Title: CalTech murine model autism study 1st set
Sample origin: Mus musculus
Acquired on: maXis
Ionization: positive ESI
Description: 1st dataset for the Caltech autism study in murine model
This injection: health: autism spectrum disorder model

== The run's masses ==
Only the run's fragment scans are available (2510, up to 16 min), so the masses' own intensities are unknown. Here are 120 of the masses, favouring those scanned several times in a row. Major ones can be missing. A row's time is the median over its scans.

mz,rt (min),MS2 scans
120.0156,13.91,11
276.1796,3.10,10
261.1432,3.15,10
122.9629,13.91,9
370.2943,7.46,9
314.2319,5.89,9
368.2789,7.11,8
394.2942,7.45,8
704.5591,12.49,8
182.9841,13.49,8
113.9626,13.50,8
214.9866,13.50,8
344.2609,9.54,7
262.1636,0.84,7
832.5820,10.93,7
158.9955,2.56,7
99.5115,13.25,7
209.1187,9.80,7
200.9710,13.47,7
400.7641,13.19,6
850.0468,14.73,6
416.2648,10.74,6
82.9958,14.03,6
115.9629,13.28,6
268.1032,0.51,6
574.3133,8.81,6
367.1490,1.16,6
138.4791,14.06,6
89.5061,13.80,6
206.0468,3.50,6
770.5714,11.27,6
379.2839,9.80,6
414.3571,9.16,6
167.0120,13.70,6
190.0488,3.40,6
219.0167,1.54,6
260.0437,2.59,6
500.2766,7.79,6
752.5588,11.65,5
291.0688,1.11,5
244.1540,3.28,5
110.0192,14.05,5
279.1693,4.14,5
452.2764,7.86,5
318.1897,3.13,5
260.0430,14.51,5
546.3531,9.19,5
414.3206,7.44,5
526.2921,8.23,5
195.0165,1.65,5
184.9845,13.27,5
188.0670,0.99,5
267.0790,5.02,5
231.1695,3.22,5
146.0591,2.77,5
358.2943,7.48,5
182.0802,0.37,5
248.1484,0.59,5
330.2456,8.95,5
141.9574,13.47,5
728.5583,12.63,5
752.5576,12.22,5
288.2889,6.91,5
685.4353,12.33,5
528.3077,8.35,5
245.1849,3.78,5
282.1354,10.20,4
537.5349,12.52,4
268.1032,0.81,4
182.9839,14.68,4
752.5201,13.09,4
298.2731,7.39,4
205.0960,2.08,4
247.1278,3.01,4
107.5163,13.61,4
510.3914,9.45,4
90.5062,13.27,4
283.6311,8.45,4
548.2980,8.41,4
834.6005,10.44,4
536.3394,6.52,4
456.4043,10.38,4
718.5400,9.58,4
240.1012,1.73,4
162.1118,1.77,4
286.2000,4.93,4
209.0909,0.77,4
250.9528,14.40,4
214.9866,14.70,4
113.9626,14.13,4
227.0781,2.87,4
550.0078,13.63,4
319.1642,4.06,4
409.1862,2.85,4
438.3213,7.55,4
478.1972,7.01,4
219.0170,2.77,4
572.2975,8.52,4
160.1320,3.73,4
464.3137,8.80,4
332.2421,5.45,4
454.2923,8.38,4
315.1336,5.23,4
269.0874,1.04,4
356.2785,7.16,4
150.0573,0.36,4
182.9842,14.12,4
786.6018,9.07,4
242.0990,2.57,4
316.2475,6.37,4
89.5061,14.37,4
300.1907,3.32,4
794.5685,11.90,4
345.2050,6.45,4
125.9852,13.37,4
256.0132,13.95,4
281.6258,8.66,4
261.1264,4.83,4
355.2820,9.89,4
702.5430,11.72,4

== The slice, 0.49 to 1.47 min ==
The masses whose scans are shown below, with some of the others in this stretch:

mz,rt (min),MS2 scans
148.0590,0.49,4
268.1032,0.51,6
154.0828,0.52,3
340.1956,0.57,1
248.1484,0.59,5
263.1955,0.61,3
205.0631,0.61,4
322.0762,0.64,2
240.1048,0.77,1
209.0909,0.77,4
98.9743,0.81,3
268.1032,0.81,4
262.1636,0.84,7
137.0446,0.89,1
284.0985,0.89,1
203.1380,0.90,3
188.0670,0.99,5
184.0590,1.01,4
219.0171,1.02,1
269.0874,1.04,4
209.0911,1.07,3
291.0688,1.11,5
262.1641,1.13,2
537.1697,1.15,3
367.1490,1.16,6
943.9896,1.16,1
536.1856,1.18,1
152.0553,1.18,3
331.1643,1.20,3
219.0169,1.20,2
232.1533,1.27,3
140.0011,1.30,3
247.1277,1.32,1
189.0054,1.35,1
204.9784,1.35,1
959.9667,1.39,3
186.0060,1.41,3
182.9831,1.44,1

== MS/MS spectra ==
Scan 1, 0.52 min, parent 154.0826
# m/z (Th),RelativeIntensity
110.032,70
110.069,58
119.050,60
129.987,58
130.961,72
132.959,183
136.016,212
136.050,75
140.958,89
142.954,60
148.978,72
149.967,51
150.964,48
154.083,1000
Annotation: Tentative composition C6H13NNaO2+. Another ion of the same compound would help confirm this.

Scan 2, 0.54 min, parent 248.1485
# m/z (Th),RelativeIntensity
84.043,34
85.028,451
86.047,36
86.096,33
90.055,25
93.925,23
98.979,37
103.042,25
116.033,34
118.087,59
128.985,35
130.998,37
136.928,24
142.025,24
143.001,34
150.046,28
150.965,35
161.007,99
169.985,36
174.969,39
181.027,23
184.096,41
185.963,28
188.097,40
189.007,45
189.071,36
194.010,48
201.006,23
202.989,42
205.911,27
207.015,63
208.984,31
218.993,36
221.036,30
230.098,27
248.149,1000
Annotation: Tentative composition C11H22NO5+. (p = 0.83).
Assigned peaks:
84.043 C4H6NO+
85.028 C4H5O2+
86.096 C5H12N+
90.055 C3H8NO2+
116.033 C4H6NO3+
130.998 C4H3O5+
184.096 C9H14NO3+
248.149 C11H22NO5+ (precursor)

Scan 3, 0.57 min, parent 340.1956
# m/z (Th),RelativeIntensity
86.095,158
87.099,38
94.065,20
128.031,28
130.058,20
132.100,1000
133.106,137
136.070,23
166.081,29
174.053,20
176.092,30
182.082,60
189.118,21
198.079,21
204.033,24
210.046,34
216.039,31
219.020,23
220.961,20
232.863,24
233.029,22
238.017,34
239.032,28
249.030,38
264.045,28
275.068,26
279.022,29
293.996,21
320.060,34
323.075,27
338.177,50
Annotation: By mass alone: 86.095 C5H12N+. Commonly read as 86.095 (leucine or isoleucine immonium), though other structures fit. Candidate ion formulas, none certain: C14H30NO8+, score 0.11. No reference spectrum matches.

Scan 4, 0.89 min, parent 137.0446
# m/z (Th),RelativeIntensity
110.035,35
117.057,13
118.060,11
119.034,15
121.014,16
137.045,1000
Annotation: Tentatively Allopurinol, Oc1ncnc2n[nH]cc12 or a related isomer (C5H4N4O, [M+H]+). (p = 0.52).
Assigned peaks:
110.035 C4H4N3O+ (HCN lost)
119.034 C5H3N4+ (H2O lost)
121.014 C4HN4O+ (CH4 lost)
137.045 C5H5N4O+ (precursor)
Candidates for C5H4N4O [M+H]+, with the chance of each:
Allopurinol, Oc1ncnc2n[nH]cc12, p=41%
something else, p=59%

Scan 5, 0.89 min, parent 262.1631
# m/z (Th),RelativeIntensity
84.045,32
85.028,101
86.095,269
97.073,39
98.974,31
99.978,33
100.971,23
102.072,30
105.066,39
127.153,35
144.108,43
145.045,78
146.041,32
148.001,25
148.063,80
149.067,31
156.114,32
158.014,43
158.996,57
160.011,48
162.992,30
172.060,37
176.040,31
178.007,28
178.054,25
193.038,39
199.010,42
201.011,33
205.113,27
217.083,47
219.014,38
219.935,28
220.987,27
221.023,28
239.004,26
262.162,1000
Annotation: Tentative composition C12H24NO5+. This scan alone may not settle the call.

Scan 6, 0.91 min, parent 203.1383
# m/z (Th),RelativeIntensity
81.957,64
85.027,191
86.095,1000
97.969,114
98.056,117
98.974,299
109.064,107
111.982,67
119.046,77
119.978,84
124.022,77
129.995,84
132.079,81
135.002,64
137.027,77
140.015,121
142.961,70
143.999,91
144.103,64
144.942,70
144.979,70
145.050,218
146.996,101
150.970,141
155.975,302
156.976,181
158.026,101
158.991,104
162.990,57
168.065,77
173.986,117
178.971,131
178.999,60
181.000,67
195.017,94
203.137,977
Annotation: Tentative composition C9H19N2O3+. Much of the strong signal is not assigned to this ion.

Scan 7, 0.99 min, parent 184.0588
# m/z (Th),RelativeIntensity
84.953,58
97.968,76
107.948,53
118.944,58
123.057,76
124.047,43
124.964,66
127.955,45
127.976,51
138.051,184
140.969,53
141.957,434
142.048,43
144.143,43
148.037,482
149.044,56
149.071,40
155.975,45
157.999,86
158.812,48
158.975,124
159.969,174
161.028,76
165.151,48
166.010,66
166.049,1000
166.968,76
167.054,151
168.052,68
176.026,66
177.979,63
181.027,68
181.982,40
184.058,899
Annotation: Tentative composition C8H10NO4+. This scan alone may not settle the call.

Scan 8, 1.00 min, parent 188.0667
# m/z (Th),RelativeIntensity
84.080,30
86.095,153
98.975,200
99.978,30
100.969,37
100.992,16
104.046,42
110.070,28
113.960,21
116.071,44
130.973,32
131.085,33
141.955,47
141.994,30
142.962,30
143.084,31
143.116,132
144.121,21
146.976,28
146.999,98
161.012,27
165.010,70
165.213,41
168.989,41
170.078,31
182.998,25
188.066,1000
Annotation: Tentative composition C9H11NNaO2+. Another ion of the same compound would help confirm this.

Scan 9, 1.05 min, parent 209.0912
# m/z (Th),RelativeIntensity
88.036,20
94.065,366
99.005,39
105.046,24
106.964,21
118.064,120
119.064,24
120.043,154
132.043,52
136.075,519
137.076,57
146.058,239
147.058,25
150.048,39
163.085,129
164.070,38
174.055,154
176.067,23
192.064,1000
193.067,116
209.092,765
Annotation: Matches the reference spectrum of Kynurenine. Formula C10H12N2O3, ion [M+H]+, structure O=C(CC(N)C(=O)O)c1ccccc1N. (Organooxygen compounds).
Assigned peaks:
94.065 C6H8N+ (piece *c1ccccc1N)
118.064 C8H8N+ (C2H5NO3 lost)
120.043 C7H6NO+ (piece *C(=O)c1ccccc1N)
132.043 C8H6NO+ (C2H7NO2 lost)
136.075 C8H10NO+ (piece *CC(=O)c1ccccc1N)
146.058 C9H8NO+ (CH5NO2 lost)
163.085 C9H11N2O+ (CH2O2 lost)
164.070 C9H10NO2+ (CH3NO lost)
174.055 C10H8NO2+ (H2O + NH3 lost)
192.064 C10H10NO3+ (NH3 lost)
209.092 C10H13N2O3+ (precursor)

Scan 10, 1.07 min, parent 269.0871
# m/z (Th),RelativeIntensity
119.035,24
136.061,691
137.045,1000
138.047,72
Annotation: Best structure, with high confidence: Inosine, O=c1nc[nH]c2c1ncn2C1OC(CO)C(O)C1O (C10H12N4O5, [M+H]+). (p = 0.91). Class: Purine nucleosides.
Assigned peaks:
136.061 C4H10NO4+
137.045 C5H5N4O+ (piece *n1cnc2c(=O)nc[nH]c21)
Candidates for C10H12N4O5 [M+H]+, with the chance of each:
Inosine, O=c1nc[nH]c2c1ncn2C1OC(CO)C(O)C1O, p=91%
something else, p=9%

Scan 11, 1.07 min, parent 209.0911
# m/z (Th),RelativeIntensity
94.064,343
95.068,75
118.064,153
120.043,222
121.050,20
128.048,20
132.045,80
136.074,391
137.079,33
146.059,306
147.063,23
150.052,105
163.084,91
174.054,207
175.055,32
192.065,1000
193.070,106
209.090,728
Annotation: [M+H]+ of Kynurenine (C10H12N2O3); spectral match. Nc1ccccc1C(=O)CC(N)C(=O)O. Belongs to Organooxygen compounds.
Assigned peaks:
94.064 C6H8N+ (piece *c1ccccc1N)
118.064 C8H8N+ (C2H5NO3 lost)
120.043 C7H6NO+ (piece *C(=O)c1ccccc1N)
136.074 C8H10NO+ (piece *CC(=O)c1ccccc1N)
146.059 C9H8NO+ (CH5NO2 lost)
174.054 C10H8NO2+ (H2O + NH3 lost)
192.065 C10H10NO3+ (NH3 lost)
209.090 C10H13N2O3+ (precursor)

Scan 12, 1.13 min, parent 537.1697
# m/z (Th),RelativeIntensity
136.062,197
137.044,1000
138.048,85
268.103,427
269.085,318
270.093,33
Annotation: The ion is C20H25N8O10+. (p = 0.91). Class: Purine nucleosides.
Assigned peaks:
136.062 C5H6N5+
268.103 C10H14N5O4+

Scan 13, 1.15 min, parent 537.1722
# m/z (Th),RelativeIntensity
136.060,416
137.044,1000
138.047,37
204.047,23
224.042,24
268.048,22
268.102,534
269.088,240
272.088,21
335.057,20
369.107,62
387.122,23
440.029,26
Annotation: The ion is C20H25N8O10+. (p = 0.91) Class: Purine nucleosides.

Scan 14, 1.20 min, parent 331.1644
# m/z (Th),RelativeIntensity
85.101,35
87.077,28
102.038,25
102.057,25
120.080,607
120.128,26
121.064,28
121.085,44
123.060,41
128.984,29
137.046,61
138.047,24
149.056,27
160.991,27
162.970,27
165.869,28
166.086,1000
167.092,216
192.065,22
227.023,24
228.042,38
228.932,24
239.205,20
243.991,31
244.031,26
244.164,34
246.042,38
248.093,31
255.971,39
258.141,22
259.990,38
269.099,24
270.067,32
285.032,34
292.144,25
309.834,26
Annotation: The ion is C18H23N2O4+. (p = 1.00). Class: Carboxylic acids and derivatives.
Assigned peaks:
120.080 C8H10N+
166.086 C9H12NO2+

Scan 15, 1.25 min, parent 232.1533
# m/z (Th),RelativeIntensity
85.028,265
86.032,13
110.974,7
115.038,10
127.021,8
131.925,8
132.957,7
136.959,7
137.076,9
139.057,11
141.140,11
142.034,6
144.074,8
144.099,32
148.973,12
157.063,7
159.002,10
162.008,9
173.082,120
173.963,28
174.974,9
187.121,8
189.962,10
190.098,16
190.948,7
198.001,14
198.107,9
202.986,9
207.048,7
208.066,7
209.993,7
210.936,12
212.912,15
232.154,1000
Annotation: The ion is C11H22NO4+. (p = 1.00). Class: Fatty Acyls.
Assigned peaks:
85.028 C4H5O2+
232.154 C11H22NO4+ (precursor)

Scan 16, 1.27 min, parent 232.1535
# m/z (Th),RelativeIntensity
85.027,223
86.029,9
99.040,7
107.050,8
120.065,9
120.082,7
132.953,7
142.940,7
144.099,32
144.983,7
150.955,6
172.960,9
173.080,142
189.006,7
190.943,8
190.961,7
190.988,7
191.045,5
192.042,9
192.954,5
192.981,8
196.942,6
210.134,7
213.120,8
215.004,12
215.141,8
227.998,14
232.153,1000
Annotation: The ion is C11H22NO4+. (p = 1.00). Class: Fatty Acyls.
Assigned peaks:
85.027 C4H5O2+
120.065 C4H10NO3+
173.080 C8H13O4+ (C3H9N lost)
232.153 C11H22NO4+ (precursor)

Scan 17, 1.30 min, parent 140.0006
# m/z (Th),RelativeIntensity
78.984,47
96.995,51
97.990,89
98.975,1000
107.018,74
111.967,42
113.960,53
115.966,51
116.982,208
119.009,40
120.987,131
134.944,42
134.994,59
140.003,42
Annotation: Likely inorganic or metal-containing ion. (p = 0.80)

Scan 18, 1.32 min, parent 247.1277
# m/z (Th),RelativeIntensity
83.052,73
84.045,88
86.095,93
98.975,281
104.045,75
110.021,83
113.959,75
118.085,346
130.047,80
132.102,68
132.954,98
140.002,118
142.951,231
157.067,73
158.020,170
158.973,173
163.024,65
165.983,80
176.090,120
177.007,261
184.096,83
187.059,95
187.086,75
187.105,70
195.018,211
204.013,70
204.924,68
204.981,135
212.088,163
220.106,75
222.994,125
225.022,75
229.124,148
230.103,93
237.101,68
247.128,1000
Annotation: Neutral losses: C2H4O2 to 187.105, C5H7NO3 to 118.085. By mass alone: 132.102 C6H14NO2+, 118.085 C5H12NO2+, 86.095 C5H12N+. Commonly read as 86.095 (leucine or isoleucine immonium), though other structures fit. Formula: undetermined. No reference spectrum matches.

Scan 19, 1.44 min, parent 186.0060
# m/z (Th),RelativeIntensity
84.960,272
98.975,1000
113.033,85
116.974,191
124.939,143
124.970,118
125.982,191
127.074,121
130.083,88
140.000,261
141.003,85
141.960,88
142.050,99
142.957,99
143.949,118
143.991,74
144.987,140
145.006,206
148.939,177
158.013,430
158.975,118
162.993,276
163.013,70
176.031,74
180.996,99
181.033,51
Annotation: Likely calcium adduct ion: CaC6H7N2ONa+. This scan alone may not settle the call. (p = 0.89)

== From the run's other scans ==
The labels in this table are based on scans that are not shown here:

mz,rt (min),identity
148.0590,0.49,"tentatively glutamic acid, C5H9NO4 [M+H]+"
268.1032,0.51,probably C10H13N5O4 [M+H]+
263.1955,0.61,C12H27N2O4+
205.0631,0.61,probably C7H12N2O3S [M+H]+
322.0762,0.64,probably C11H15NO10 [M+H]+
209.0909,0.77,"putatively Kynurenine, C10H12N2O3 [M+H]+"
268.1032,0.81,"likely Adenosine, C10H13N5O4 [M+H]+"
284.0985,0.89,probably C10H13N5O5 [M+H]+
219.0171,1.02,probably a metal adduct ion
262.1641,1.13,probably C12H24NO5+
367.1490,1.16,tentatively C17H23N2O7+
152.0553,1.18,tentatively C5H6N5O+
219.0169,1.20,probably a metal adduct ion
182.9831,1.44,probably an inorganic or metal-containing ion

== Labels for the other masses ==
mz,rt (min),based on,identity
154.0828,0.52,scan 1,tentatively C6H13NNaO2+
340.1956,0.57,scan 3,unknown
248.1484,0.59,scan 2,tentatively C11H22NO5+
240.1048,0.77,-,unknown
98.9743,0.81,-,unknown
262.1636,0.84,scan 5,tentatively C12H24NO5+
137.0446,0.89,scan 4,"tentatively Allopurinol or an isomer, C5H4N4O [M+H]+"
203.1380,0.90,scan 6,tentatively C9H19N2O3+ (the spectrum may be mixed)
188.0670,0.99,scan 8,tentatively C9H11NNaO2+
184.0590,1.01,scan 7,tentatively C8H10NO4+
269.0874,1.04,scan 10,"Inosine, C10H12N4O5 [M+H]+"
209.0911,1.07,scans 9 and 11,"putatively Kynurenine, C10H12N2O3 [M+H]+"
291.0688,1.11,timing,probably [M+Na]+ of the molecule that gives 269.0874 (Inosine)
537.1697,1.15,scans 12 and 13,C20H25N8O10+
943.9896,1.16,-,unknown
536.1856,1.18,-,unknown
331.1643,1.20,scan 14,C18H23N2O4+
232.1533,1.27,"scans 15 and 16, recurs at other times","C11H22NO4+ (perhaps background, or a peak's tail)"
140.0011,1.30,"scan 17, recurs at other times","probably an inorganic or metal-containing ion (perhaps background, or a peak's tail)"
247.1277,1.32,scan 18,unknown
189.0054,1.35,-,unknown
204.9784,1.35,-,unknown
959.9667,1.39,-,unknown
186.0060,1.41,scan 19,probably a calcium adduct ion

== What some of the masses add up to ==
- At 1.04 min, 2 masses probably come from one molecule, Inosine (C10H12N4O5): 269.0874 [M+H]+ and 291.0688 [M+Na]+.